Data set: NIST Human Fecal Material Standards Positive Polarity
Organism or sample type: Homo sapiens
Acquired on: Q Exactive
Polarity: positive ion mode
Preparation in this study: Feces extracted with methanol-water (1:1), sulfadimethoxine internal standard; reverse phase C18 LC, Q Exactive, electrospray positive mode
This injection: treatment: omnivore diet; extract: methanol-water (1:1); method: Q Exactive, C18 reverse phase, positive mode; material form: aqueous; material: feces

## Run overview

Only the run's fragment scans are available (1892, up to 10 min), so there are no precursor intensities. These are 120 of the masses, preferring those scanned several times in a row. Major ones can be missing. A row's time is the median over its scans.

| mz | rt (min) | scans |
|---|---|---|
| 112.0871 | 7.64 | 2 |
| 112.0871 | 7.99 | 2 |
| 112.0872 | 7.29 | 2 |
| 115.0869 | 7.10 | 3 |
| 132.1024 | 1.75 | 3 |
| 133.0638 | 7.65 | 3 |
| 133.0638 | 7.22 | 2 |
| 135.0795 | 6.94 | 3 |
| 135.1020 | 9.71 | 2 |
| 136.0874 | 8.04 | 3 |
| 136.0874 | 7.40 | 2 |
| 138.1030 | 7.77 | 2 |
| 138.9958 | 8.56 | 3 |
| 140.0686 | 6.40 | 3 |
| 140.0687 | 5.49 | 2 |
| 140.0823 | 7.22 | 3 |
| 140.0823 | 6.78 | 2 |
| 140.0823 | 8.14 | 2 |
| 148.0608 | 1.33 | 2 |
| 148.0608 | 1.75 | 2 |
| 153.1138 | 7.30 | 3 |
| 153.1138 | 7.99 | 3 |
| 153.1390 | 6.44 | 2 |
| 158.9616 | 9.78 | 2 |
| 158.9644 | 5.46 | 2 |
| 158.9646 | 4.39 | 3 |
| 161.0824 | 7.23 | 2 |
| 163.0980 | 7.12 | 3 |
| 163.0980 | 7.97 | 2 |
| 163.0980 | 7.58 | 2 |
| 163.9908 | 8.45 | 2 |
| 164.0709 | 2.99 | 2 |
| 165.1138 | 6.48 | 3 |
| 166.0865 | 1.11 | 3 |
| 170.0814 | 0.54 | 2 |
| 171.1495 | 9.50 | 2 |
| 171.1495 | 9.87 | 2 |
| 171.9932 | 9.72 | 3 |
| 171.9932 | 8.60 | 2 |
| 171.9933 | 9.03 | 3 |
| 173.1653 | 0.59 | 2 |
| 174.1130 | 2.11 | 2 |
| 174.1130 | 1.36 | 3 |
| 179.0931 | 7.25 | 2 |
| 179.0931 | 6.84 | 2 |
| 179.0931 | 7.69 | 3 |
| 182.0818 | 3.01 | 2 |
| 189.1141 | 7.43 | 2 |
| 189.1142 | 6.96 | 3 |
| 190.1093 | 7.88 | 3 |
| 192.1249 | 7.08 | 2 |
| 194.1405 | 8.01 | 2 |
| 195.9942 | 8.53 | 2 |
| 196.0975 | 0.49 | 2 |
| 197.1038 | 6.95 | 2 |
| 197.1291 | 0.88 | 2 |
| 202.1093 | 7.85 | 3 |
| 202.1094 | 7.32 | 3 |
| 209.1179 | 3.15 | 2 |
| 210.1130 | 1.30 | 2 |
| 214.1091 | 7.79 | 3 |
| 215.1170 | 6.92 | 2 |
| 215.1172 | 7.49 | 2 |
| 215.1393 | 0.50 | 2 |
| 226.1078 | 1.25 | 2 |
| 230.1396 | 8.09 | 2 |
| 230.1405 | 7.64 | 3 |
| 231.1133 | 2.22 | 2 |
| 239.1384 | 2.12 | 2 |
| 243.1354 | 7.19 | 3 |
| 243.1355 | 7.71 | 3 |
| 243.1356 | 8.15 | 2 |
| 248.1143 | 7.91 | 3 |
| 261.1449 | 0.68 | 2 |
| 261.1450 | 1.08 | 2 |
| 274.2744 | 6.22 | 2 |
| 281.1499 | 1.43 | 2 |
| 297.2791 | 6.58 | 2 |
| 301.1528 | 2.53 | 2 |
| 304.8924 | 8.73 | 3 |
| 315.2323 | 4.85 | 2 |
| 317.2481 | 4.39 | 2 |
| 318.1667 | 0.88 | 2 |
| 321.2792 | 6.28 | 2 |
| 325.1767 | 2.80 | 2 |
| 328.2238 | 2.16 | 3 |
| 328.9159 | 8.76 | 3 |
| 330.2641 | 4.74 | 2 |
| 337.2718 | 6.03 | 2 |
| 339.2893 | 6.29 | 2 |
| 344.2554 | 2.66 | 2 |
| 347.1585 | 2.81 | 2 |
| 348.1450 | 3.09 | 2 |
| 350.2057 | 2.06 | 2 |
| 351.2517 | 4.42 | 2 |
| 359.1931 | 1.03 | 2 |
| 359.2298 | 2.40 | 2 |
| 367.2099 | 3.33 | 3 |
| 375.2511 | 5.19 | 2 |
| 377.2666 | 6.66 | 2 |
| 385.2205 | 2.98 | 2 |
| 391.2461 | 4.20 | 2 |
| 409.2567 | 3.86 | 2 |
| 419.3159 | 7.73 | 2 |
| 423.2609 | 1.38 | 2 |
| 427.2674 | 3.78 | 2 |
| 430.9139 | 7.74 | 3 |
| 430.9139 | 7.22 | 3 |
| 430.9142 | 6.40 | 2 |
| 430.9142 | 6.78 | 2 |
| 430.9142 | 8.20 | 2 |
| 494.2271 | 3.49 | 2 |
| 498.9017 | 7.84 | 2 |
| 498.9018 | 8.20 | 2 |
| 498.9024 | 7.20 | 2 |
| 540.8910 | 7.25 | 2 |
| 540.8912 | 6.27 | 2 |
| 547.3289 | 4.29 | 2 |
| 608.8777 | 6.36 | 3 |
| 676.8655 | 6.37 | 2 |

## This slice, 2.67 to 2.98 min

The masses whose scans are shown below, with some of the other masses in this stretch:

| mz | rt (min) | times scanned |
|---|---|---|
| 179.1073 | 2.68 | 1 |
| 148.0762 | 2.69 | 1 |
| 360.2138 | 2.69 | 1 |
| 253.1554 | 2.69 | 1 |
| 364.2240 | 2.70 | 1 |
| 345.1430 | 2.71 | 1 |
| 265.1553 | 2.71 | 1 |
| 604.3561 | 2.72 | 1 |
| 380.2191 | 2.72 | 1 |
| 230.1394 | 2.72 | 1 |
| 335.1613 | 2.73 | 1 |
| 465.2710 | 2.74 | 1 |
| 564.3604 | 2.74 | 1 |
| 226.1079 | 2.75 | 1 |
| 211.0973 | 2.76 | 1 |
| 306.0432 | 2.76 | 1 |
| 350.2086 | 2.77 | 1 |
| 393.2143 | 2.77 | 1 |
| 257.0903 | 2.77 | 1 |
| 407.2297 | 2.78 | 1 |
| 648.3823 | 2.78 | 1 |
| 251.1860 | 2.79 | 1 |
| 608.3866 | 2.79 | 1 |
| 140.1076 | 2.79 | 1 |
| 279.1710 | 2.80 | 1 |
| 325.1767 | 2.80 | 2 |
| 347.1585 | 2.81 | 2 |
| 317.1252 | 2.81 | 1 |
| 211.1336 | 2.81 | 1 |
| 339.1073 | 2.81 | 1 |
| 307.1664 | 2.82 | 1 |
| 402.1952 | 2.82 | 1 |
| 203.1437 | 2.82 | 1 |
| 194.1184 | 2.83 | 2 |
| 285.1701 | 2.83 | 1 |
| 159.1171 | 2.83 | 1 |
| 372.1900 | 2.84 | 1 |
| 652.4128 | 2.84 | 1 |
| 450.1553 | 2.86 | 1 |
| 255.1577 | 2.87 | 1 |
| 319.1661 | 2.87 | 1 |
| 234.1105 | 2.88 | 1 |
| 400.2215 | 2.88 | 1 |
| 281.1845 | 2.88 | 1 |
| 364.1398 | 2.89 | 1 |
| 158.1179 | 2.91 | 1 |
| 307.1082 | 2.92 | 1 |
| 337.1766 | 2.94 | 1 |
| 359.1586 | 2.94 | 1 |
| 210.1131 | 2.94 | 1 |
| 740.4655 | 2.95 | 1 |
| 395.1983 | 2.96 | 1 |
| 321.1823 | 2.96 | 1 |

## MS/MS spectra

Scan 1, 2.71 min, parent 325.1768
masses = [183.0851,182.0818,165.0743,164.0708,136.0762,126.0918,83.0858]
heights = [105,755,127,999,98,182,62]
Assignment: Tentative composition C16H25N2O5+. This spectrum alone may not be enough to confirm it.
Fragment ions: 182.0818: C9H12NO3+ | 164.0708: C9H10NO2+ | 136.0762: C8H10NO+ | 126.0918: C7H12NO+ | 83.0858: C6H11+

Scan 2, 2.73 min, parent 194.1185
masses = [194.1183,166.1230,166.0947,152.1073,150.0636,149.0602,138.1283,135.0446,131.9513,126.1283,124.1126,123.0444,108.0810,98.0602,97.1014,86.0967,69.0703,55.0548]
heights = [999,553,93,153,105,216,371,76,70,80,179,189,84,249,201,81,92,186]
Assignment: Tentative composition C11H16NO2+.
Fragment ions: 194.1183: precursor | 166.1230: C10H16NO+ | 152.1073: C9H14NO+ | 149.0602: C9H9O2+ | 138.1283: C9H16N+ | 135.0446: C8H7O2+ | 124.1126: C8H14N+ | 123.0444: C7H7O2+ | 108.0810: C7H10N+ | 98.0602: C5H8NO+ | 97.1014: C7H13+ | 86.0967: C5H12N+ | 69.0703: C5H9+ | 55.0548: C4H7+

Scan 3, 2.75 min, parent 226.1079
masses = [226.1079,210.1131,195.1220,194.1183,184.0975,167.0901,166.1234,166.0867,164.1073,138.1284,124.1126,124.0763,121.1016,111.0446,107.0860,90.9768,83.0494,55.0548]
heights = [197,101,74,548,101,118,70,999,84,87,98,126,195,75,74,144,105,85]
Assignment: The ion is C11H16NO4+.
Fragment ions: 226.1079: precursor | 184.0975: C9H14NO3+ | 166.0867: C9H12NO2+ | 164.1073: C10H14NO+ | 138.1284: C9H16N+ | 124.1126: C8H14N+ | 124.0763: C7H10NO+ | 121.1016: C9H13+ | 111.0446: C6H7O2+ | 107.0860: C8H11+ | 83.0494: C5H7O+ | 55.0548: C4H7+

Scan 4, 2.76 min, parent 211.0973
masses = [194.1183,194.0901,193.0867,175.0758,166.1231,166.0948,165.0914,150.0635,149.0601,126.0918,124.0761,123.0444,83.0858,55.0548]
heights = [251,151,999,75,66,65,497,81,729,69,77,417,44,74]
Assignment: Likely formula C11H14O4 ([M+H]+, ion C11H15O4+).
Fragment ions: 193.0867: C11H13O3+ | 175.0758: C11H11O2+ | 165.0914: C10H13O2+ | 149.0601: C9H9O2+ | 123.0444: C7H7O2+ | 83.0858: C6H11+ | 55.0548: C4H7+
Possible structures for C11H14O4 [M+H]+ (probability): O=C(O)CCCCc1cc(O)cc(O)c1 42% | 5-34DiHydroxyPhenylValeric acid, O=C(O)CCCCc1ccc(O)c(O)c1 8% | not listed 50%

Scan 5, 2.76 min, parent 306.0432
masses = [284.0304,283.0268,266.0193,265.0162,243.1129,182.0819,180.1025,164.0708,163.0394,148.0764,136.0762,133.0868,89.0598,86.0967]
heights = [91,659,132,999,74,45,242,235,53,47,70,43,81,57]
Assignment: Fragments with one fitting formula: 136.0762 C8H10NO+, 89.0598 C4H9O2+, 86.0967 C5H12N+. No confident formula. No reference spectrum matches.

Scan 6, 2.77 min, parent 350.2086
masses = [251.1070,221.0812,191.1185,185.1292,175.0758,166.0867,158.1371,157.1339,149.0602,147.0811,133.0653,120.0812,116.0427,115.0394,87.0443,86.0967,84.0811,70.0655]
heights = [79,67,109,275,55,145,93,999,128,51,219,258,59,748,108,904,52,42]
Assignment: [M+H]+ of C18H27N3O4; a weak lead is Ala-Ile-Phe, CCC(C)C(NC(=O)C(C)N)C(=O)NC(Cc1ccccc1)C(=O)O or something close to it.
Fragment ions: 221.0812: C12H13O4+ | 191.1185: C11H15N2O+ | 185.1292: C9H17N2O2+ | 175.0758: C11H11O2+ | 166.0867: C9H12NO2+ | 157.1339: C8H17N2O+ | 149.0602: C9H9O2+ | 147.0811: C10H11O+ | 133.0653: C9H9O+ | 120.0812: C8H10N+ | 115.0394: C5H7O3+ | 87.0443: C4H7O2+ | 86.0967: C5H12N+ | 84.0811: C5H10N+ | 70.0655: C4H8N+

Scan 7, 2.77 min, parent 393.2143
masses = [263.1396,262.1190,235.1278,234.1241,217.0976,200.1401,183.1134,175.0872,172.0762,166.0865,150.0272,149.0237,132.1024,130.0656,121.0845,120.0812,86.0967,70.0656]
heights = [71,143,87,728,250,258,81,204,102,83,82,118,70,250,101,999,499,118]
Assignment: [M+H]+ of C19H28N4O5; a weak lead is Asn-Phe-Leu, CC(C)CC(NC(=O)C(Cc1ccccc1)NC(=O)C(N)CC(N)=O)C(=O)O or something close to it. Likely class: Polypeptides.
Fragment ions: 263.1396: C14H19N2O3+ | 262.1190: C13H16N3O3+ | 234.1241: C12H16N3O2+ | 217.0976: C12H13N2O2+ | 200.1401: C9H18N3O2+ | 183.1134: C9H15N2O2+ | 175.0872: C10H11N2O+ | 172.0762: C11H10NO+ | 166.0865: C9H12NO2+ | 149.0237: C8H5O3+ | 132.1024: C6H14NO2+ | 130.0656: C9H8N+ | 120.0812: C8H10N+ | 86.0967: C5H12N+ | 70.0656: C4H8N+
Possible structures for C19H28N4O5 [M+H]+ (probability): Asn-Phe-Leu, CC(C)CC(NC(=O)C(Cc1ccccc1)NC(=O)C(N)CC(N)=O)C(=O)O 32% | Asn-Phe-Ile, CCC(C)C(NC(=O)C(Cc1ccccc1)NC(=O)C(N)CC(N)=O)C(=O)O 9% | not listed 59%

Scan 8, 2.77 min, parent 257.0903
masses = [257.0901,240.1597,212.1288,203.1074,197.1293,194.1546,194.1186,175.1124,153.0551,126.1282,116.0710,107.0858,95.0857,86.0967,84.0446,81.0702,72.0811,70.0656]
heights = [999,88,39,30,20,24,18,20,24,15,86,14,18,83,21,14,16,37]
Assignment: The ion is C12H14N2NaO3+. Another ion of the same compound would help confirm this.

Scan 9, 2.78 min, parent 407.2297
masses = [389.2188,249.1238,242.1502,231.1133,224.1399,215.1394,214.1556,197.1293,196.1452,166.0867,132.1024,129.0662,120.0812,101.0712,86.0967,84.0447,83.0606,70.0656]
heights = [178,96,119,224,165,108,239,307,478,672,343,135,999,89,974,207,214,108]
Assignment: [M+H]+ of C20H30N4O5; a weak lead is Gln-Ile-Phe, CCC(C)C(NC(=O)C(N)CCC(N)=O)C(=O)NC(Cc1ccccc1)C(=O)O or something close to it. Likely class: Polypeptides.
Fragment ions: 389.2188: C20H29N4O4+ | 249.1238: C13H17N2O3+ | 242.1502: C11H20N3O3+ | 231.1133: C13H15N2O2+ | 224.1399: C11H18N3O2+ | 215.1394: C10H19N2O3+ | 214.1556: C10H20N3O2+ | 197.1293: C10H17N2O2+ | 196.1452: C10H18N3O+ | 166.0867: C9H12NO2+ | 132.1024: C6H14NO2+ | 129.0662: C5H9N2O2+ | 120.0812: C8H10N+ | 101.0712: C4H9N2O+ | 86.0967: C5H12N+ | 84.0447: C4H6NO+ | 83.0606: C4H7N2+ | 70.0656: C4H8N+
Possible structures for C20H30N4O5 [M+H]+ (probability): Gln-Ile-Phe, CCC(C)C(NC(=O)C(N)CCC(N)=O)C(=O)NC(Cc1ccccc1)C(=O)O 26% | Gln-Leu-Phe, CC(C)CC(NC(=O)C(N)CCC(N)=O)C(=O)NC(Cc1ccccc1)C(=O)O 8% | not listed 66%

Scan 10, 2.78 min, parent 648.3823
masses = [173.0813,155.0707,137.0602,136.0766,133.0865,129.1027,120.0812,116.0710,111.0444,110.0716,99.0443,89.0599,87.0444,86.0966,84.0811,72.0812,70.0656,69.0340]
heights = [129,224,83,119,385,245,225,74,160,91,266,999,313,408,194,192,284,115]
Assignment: Tentative composition C28H58NO15+.
Fragment ions: 173.0813: C8H13O4+ | 155.0707: C8H11O3+ | 137.0602: C8H9O2+ | 133.0865: C6H13O3+ | 111.0444: C6H7O2+ | 99.0443: C5H7O2+ | 89.0599: C4H9O2+ | 87.0444: C4H7O2+ | 69.0340: C4H5O+

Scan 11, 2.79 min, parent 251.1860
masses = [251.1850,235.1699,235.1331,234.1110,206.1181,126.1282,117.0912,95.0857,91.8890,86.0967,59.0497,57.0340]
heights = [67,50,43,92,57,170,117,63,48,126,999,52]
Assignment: Fragments with one fitting formula: 126.1282 C8H16N+, 117.0912 C6H13O2+, 86.0967 C5H12N+, 59.0497 C3H7O+. No confident formula. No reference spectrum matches.

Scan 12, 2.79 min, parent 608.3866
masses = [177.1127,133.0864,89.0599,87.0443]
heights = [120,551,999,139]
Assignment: [M+NH4]+ of C26H54O14. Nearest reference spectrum HO-PEG13-OH, OCCOCCOCCOCCOCCOCCOCCOCCOCCOCCOCCOCCOCCO; the fit is partial, so an isomer is as likely.
Fragment ions: 177.1127: C8H17O4+ | 133.0864: C6H13O3+ | 89.0599: C4H9O2+ | 87.0443: C4H7O2+

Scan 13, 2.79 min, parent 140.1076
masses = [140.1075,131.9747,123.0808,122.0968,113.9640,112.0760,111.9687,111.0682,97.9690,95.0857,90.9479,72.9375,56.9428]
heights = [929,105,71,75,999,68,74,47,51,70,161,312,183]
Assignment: Tentative composition C8H14NO+. Another ion of the same compound would help confirm this. Much of the strong signal is not assigned to this ion.

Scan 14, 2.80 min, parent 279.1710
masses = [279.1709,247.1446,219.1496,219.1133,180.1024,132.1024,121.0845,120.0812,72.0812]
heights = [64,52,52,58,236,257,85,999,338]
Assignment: Likely formula C15H22N2O3 ([M+H]+, ion C15H23N2O3+). Likely class: Carboxylic acids and derivatives.
Fragment ions: 279.1709: precursor | 247.1446: C14H19N2O2+ | 219.1496: C13H19N2O+ | 219.1133: C12H15N2O2+ | 180.1024: C10H14NO2+ | 132.1024: C6H14NO2+ | 120.0812: C8H10N+ | 72.0812: C4H10N+
Possible structures for C15H22N2O3 [M+H]+ (probability): COC(=O)C(Cc1ccccc1)NC(=O)C(N)C(C)C 20% | not listed 80%

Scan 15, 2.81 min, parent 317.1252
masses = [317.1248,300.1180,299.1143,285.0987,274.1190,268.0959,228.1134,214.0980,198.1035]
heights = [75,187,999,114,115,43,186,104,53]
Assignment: Likely formula C15H16N4O4 ([M+H]+, ion C15H17N4O4+). Likely class: Pteridines and derivatives.
Fragment ions: 317.1248: precursor | 299.1143: C15H15N4O3+ | 285.0987: C14H13N4O3+ | 274.1190: C14H16N3O3+ | 228.1134: C13H14N3O+ | 214.0980: C12H12N3O+ | 198.1035: C12H12N3+

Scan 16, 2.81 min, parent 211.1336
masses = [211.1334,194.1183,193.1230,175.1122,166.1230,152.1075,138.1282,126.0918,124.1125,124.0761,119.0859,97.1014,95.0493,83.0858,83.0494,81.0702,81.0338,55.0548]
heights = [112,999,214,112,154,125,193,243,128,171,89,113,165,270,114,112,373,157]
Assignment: Likely formula C12H18O3 ([M+H]+, ion C12H19O3+). Much of the strong signal is not assigned to this ion.

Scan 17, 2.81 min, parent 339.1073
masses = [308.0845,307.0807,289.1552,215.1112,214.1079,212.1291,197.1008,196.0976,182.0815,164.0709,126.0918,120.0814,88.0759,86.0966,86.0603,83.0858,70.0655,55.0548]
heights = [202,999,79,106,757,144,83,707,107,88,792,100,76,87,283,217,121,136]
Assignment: Elutes with scan 15, and the two masses fit one molecule, C15H16N4O4, as [M+H]+ there and [M+Na]+ here. The ion is then C15H16N4NaO4+.
Fragment ions: 307.0807: C14H12N4NaO3+ | 196.0976: C10H14NO3+ | 182.0815: C9H12NO3+ | 164.0709: C9H10NO2+ | 126.0918: C7H12NO+ | 120.0814: C8H10N+ | 88.0759: C4H10NO+ | 86.0966: C5H12N+ | 86.0603: C4H8NO+ | 83.0858: C6H11+ | 70.0655: C4H8N+ | 55.0548: C4H7+

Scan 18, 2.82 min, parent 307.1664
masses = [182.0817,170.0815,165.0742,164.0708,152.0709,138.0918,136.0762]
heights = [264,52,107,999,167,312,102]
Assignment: The ion is C16H23N2O4+.
Fragment ions: 182.0817: C9H12NO3+ | 170.0815: C8H12NO3+ | 164.0708: C9H10NO2+ | 152.0709: C8H10NO2+ | 138.0918: C8H12NO+ | 136.0762: C8H10NO+

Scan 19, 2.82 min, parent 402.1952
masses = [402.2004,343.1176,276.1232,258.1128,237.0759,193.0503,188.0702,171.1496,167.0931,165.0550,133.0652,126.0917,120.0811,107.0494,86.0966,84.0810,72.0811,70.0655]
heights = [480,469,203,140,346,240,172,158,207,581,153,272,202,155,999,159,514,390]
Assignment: Fragments with one fitting formula: 171.1496 C9H19N2O+, 167.0931 C7H11N4O+, 126.0917 C7H12NO+, 120.0811 C8H10N+, 107.0494 C7H7O+, 86.0966 C5H12N+, 84.0810 C5H10N+, 72.0811 C4H10N+, 70.0655 C4H8N+. Commonly read as 120.0811 (phenylalanine immonium), 86.0966 (leucine or isoleucine immonium), 84.0810 (lysine or pipecolate immonium), though other structures fit. No confident formula. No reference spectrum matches.

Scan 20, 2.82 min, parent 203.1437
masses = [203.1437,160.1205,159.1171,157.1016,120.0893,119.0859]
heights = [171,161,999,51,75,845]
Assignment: The ion is C14H19O+.
Fragment ions: 203.1437: precursor | 159.1171: C12H15+ | 157.1016: C12H13+ | 119.0859: C9H11+

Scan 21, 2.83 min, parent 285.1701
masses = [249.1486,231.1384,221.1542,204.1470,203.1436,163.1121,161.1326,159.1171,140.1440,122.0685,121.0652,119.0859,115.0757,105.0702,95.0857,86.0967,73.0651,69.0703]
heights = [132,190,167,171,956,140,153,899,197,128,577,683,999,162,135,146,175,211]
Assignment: Formula only (level 4): ion C15H25O5+; adduct uncertain.
Fragment ions: 249.1486: C15H21O3+ | 231.1384: C15H19O2+ | 221.1542: C14H21O2+ | 203.1436: C14H19O+ | 163.1121: C11H15O+ | 161.1326: C12H17+ | 159.1171: C12H15+ | 121.0652: C8H9O+ | 119.0859: C9H11+ | 115.0757: C6H11O2+ | 105.0702: C8H9+ | 95.0857: C7H11+ | 73.0651: C4H9O+ | 69.0703: C5H9+

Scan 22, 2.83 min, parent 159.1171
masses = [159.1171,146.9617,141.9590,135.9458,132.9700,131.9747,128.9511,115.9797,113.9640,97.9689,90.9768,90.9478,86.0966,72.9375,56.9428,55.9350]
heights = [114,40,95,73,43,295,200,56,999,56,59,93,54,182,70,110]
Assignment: The ion is C12H15+. May be an in-source fragment. Much of the strong signal is not assigned to this ion.

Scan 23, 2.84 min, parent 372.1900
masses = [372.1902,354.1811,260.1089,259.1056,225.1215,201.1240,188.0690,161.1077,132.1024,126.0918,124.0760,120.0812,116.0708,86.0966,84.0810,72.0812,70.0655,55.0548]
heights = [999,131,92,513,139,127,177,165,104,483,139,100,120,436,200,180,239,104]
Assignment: Appears at about the same time as scan 6, and together they fit one molecule, C18H27N3O4, as [M+H]+ there and [M+Na]+ here. So this ion is probably C18H27N3NaO4+.
Fragment ions: 372.1902: precursor | 354.1811: C18H25N3NaO3+ | 259.1056: C12H16N2NaO3+ | 225.1215: C9H18N2NaO3+ | 201.1240: C9H17N2O3+ | 188.0690: C9H11NNaO2+ | 161.1077: C10H13N2+ | 132.1024: C6H14NO2+ | 126.0918: C7H12NO+ | 124.0760: C7H10NO+ | 120.0812: C8H10N+ | 116.0708: C5H10NO2+ | 86.0966: C5H12N+ | 84.0810: C5H10N+ | 72.0812: C4H10N+ | 70.0655: C4H8N+ | 55.0548: C4H7+

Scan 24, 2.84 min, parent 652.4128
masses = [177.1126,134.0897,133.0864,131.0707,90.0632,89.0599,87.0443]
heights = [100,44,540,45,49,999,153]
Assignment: Level 3: C28H58O15 | [M+NH4]+ | HO-PEG14-OH or isomer | C(COCCOCCOCCO)OCCOCCOCCOCCOCCOCCOCCOCCOCCOCCO.
Fragment ions: 177.1126: C8H17O4+ | 133.0864: C6H13O3+ | 131.0707: C6H11O3+ | 89.0599: C4H9O2+ | 87.0443: C4H7O2+

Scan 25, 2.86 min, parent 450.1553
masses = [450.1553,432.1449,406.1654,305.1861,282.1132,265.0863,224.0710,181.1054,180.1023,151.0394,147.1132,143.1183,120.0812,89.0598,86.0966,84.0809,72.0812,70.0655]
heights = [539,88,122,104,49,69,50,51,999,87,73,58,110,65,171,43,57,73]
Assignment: Likely formula C25H23NO7 ([M+H]+, ion C25H24NO7+).
Fragment ions: 450.1553: precursor | 432.1449: C25H22NO6+ | 406.1654: C24H24NO5+ | 282.1132: C17H16NO3+ | 265.0863: C17H13O3+ | 224.0710: C14H10NO2+ | 180.1023: C10H14NO2+ | 151.0394: C8H7O3+ | 120.0812: C8H10N+ | 86.0966: C5H12N+ | 84.0809: C5H10N+ | 72.0812: C4H10N+ | 70.0655: C4H8N+

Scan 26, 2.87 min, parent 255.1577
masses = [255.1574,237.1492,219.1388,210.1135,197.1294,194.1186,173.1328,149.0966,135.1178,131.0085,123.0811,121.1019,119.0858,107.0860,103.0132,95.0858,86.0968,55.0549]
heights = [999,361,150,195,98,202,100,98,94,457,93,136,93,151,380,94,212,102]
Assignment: Fragments with one fitting formula: 149.0966 C10H13O+, 123.0811 C8H11O+, 119.0858 C9H11+, 107.0860 C8H11+, 95.0858 C7H11+, 86.0968 C5H12N+, 55.0549 C4H7+. Commonly read as 86.0968 (leucine or isoleucine immonium), though other structures fit. No confident formula. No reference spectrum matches.

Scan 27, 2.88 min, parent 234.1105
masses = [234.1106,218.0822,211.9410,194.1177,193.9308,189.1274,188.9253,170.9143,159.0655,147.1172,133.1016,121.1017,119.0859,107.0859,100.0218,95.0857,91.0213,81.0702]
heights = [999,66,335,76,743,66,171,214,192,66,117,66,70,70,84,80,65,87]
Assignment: The ion is C11H17NNaO3+. Another ion of the same compound would help confirm this. Much of the strong signal is not assigned to this ion.

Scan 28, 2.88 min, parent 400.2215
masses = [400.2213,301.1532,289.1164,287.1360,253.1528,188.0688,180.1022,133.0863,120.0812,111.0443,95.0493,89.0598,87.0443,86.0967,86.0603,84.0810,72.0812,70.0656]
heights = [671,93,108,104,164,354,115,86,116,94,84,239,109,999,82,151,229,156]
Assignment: Likely formula C20H31N3O4 ([M+Na]+, ion C20H31N3NaO4+). Another ion of the same compound would help confirm this.
Fragment ions: 400.2213: precursor | 301.1532: C15H22N2NaO3+ | 289.1164: C13H18N2NaO4+ | 253.1528: C11H22N2NaO3+ | 188.0688: C9H11NNaO2+ | 180.1022: C10H14NO2+ | 120.0812: C8H10N+ | 111.0443: C6H7O2+ | 95.0493: C6H7O+ | 87.0443: C4H7O2+ | 86.0967: C5H12N+ | 86.0603: C4H8NO+ | 84.0810: C5H10N+ | 72.0812: C4H10N+ | 70.0656: C4H8N+

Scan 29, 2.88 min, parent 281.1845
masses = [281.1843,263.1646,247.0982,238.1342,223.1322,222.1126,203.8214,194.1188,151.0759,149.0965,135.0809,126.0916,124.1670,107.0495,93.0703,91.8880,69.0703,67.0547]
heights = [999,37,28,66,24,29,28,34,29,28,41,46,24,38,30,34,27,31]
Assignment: Likely formula C13H26N2O3 ([M+Na]+, ion C13H26N2NaO3+). Likely class: Carboxylic acids and derivatives. Another ion of the same compound would help confirm this.
Fragment ions: 281.1843: precursor | 194.1188: C11H16NO2+ | 151.0759: C9H11O2+ | 149.0965: C10H13O+ | 135.0809: C9H11O+ | 126.0916: C7H12NO+ | 107.0495: C7H7O+ | 93.0703: C7H9+ | 69.0703: C5H9+ | 67.0547: C5H7+

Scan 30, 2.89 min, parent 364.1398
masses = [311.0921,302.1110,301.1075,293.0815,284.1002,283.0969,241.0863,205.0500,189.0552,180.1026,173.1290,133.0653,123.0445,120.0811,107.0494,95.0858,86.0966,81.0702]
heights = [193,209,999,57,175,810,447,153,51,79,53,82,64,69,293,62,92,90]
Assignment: Likely formula C18H18O7 ([M+NH4]+, ion C18H22NO7+).
Fragment ions: 311.0921: C18H15O5+ | 301.1075: C17H17O5+ | 293.0815: C18H13O4+ | 283.0969: C17H15O4+ | 241.0863: C15H13O3+ | 205.0500: C11H9O4+ | 189.0552: C11H9O3+ | 180.1026: C10H14NO2+ | 133.0653: C9H9O+ | 123.0445: C7H7O2+ | 107.0494: C7H7O+ | 95.0858: C7H11+ | 81.0702: C6H9+

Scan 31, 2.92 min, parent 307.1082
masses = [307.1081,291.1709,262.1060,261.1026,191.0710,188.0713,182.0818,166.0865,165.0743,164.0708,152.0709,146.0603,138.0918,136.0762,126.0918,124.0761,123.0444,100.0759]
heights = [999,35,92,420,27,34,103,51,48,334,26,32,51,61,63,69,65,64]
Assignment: Tentative composition C18H15N2O3+.
Fragment ions: 307.1081: precursor | 261.1026: C17H13N2O+ | 191.0710: C11H11O3+ | 188.0713: C11H10NO2+ | 164.0708: C9H10NO2+ | 152.0709: C8H10NO2+ | 146.0603: C9H8NO+ | 136.0762: C8H10NO+ | 123.0444: C7H7O2+

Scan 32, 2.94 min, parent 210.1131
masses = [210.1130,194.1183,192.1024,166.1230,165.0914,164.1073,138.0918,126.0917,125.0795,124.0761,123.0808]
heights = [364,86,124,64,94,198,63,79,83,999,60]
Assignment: The ion is C11H16NO3+.
Fragment ions: 210.1130: precursor | 192.1024: C11H14NO2+ | 166.1230: C10H16NO+ | 165.0914: C10H13O2+ | 164.1073: C10H14NO+ | 138.0918: C8H12NO+ | 126.0917: C7H12NO+ | 124.0761: C7H10NO+ | 123.0808: C8H11O+

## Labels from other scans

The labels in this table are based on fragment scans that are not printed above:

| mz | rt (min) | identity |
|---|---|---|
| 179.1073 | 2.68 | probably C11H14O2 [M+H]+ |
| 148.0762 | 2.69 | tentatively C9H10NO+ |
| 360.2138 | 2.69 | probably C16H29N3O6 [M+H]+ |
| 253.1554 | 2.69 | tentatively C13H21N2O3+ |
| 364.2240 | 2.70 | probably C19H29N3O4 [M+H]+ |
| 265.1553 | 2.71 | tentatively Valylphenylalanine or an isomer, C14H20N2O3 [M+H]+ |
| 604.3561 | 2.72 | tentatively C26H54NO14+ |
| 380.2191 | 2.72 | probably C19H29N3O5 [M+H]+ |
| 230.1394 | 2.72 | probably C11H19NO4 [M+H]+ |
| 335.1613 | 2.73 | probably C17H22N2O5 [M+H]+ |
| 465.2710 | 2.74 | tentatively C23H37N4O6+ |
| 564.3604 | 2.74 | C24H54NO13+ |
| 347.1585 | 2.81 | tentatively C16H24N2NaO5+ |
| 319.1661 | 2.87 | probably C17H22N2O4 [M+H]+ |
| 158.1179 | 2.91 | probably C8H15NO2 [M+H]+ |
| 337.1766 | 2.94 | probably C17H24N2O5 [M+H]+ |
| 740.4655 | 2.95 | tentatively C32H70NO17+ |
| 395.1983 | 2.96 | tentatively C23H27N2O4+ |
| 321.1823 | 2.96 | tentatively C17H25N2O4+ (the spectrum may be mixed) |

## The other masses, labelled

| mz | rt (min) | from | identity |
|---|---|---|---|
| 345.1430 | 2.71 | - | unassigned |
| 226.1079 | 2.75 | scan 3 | C11H16NO4+ |
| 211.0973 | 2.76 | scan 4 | probably C11H14O4 [M+H]+ |
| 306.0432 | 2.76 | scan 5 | unassigned |
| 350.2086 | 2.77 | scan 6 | tentatively Ala-Ile-Phe or an isomer, C18H27N3O4 [M+H]+ |
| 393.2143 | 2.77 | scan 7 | tentatively Asn-Phe-Leu or an isomer, C19H28N4O5 [M+H]+ |
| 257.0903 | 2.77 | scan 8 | probably C12H14N2NaO3+ |
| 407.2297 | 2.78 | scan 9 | tentatively Gln-Ile-Phe or an isomer, C20H30N4O5 [M+H]+ |
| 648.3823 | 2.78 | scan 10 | tentatively C28H58NO15+ |
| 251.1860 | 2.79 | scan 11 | unassigned |
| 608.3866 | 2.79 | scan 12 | tentatively HO-PEG13-OH or an isomer, C26H54O14 [M+NH4]+, usually a lab contaminant |
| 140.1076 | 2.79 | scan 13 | tentatively C8H14NO+ (the spectrum may be mixed) |
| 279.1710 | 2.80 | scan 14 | probably C15H22N2O3 [M+H]+ |
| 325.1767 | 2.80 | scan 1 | tentatively C16H25N2O5+ |
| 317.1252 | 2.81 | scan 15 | probably C15H16N4O4 [M+H]+ |
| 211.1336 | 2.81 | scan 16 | probably C12H18O3 [M+H]+ (the spectrum may be mixed) |
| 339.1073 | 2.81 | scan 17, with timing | probably [M+Na]+ of the molecule that gives 317.1252 (C15H16N4O4) |
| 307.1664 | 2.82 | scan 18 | C16H23N2O4+ |
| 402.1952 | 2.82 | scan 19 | unassigned |
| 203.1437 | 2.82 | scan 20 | C14H19O+ |
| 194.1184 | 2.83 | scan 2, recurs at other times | tentatively C11H16NO2+ (perhaps background, or a peak's tail) |
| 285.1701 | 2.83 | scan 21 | C15H25O5+ |
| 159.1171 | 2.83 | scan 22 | probably C12H15+ (the spectrum may be mixed) |
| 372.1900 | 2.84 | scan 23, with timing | probably [M+Na]+ of the molecule that gives 350.2086 (tentatively Ala-Ile-Phe or an isomer) |
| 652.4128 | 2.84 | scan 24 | tentatively HO-PEG14-OH or an isomer, C28H58O15 [M+NH4]+, usually a lab contaminant |
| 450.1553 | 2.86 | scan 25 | probably C25H23NO7 [M+H]+ |
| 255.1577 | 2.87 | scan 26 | unassigned |
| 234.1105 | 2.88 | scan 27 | probably C11H17NNaO3+ (the spectrum may be mixed) |
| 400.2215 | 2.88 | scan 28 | probably C20H31N3O4 [M+Na]+ |
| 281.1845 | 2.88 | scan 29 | probably C13H26N2O3 [M+Na]+ |
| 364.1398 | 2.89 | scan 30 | probably C18H18O7 [M+NH4]+ |
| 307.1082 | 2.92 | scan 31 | tentatively C18H15N2O3+ |
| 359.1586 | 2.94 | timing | probably [M+Na]+ of the molecule that gives 337.1766 (C17H24N2O5) |
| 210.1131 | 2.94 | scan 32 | C11H16NO3+ |

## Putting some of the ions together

- At 2.77 min, 2 masses probably come from one molecule, tentatively Ala-Ile-Phe or an isomer (C18H27N3O4): 350.2086 [M+H]+ and 372.1900 [M+Na]+.
- At 2.81 min, 2 masses probably come from one molecule, C15H16N4O4: 317.1252 [M+H]+ and 339.1073 [M+Na]+.
- At 2.94 min, 2 masses probably come from one molecule, C17H24N2O5: 337.1766 [M+H]+ and 359.1586 [M+Na]+.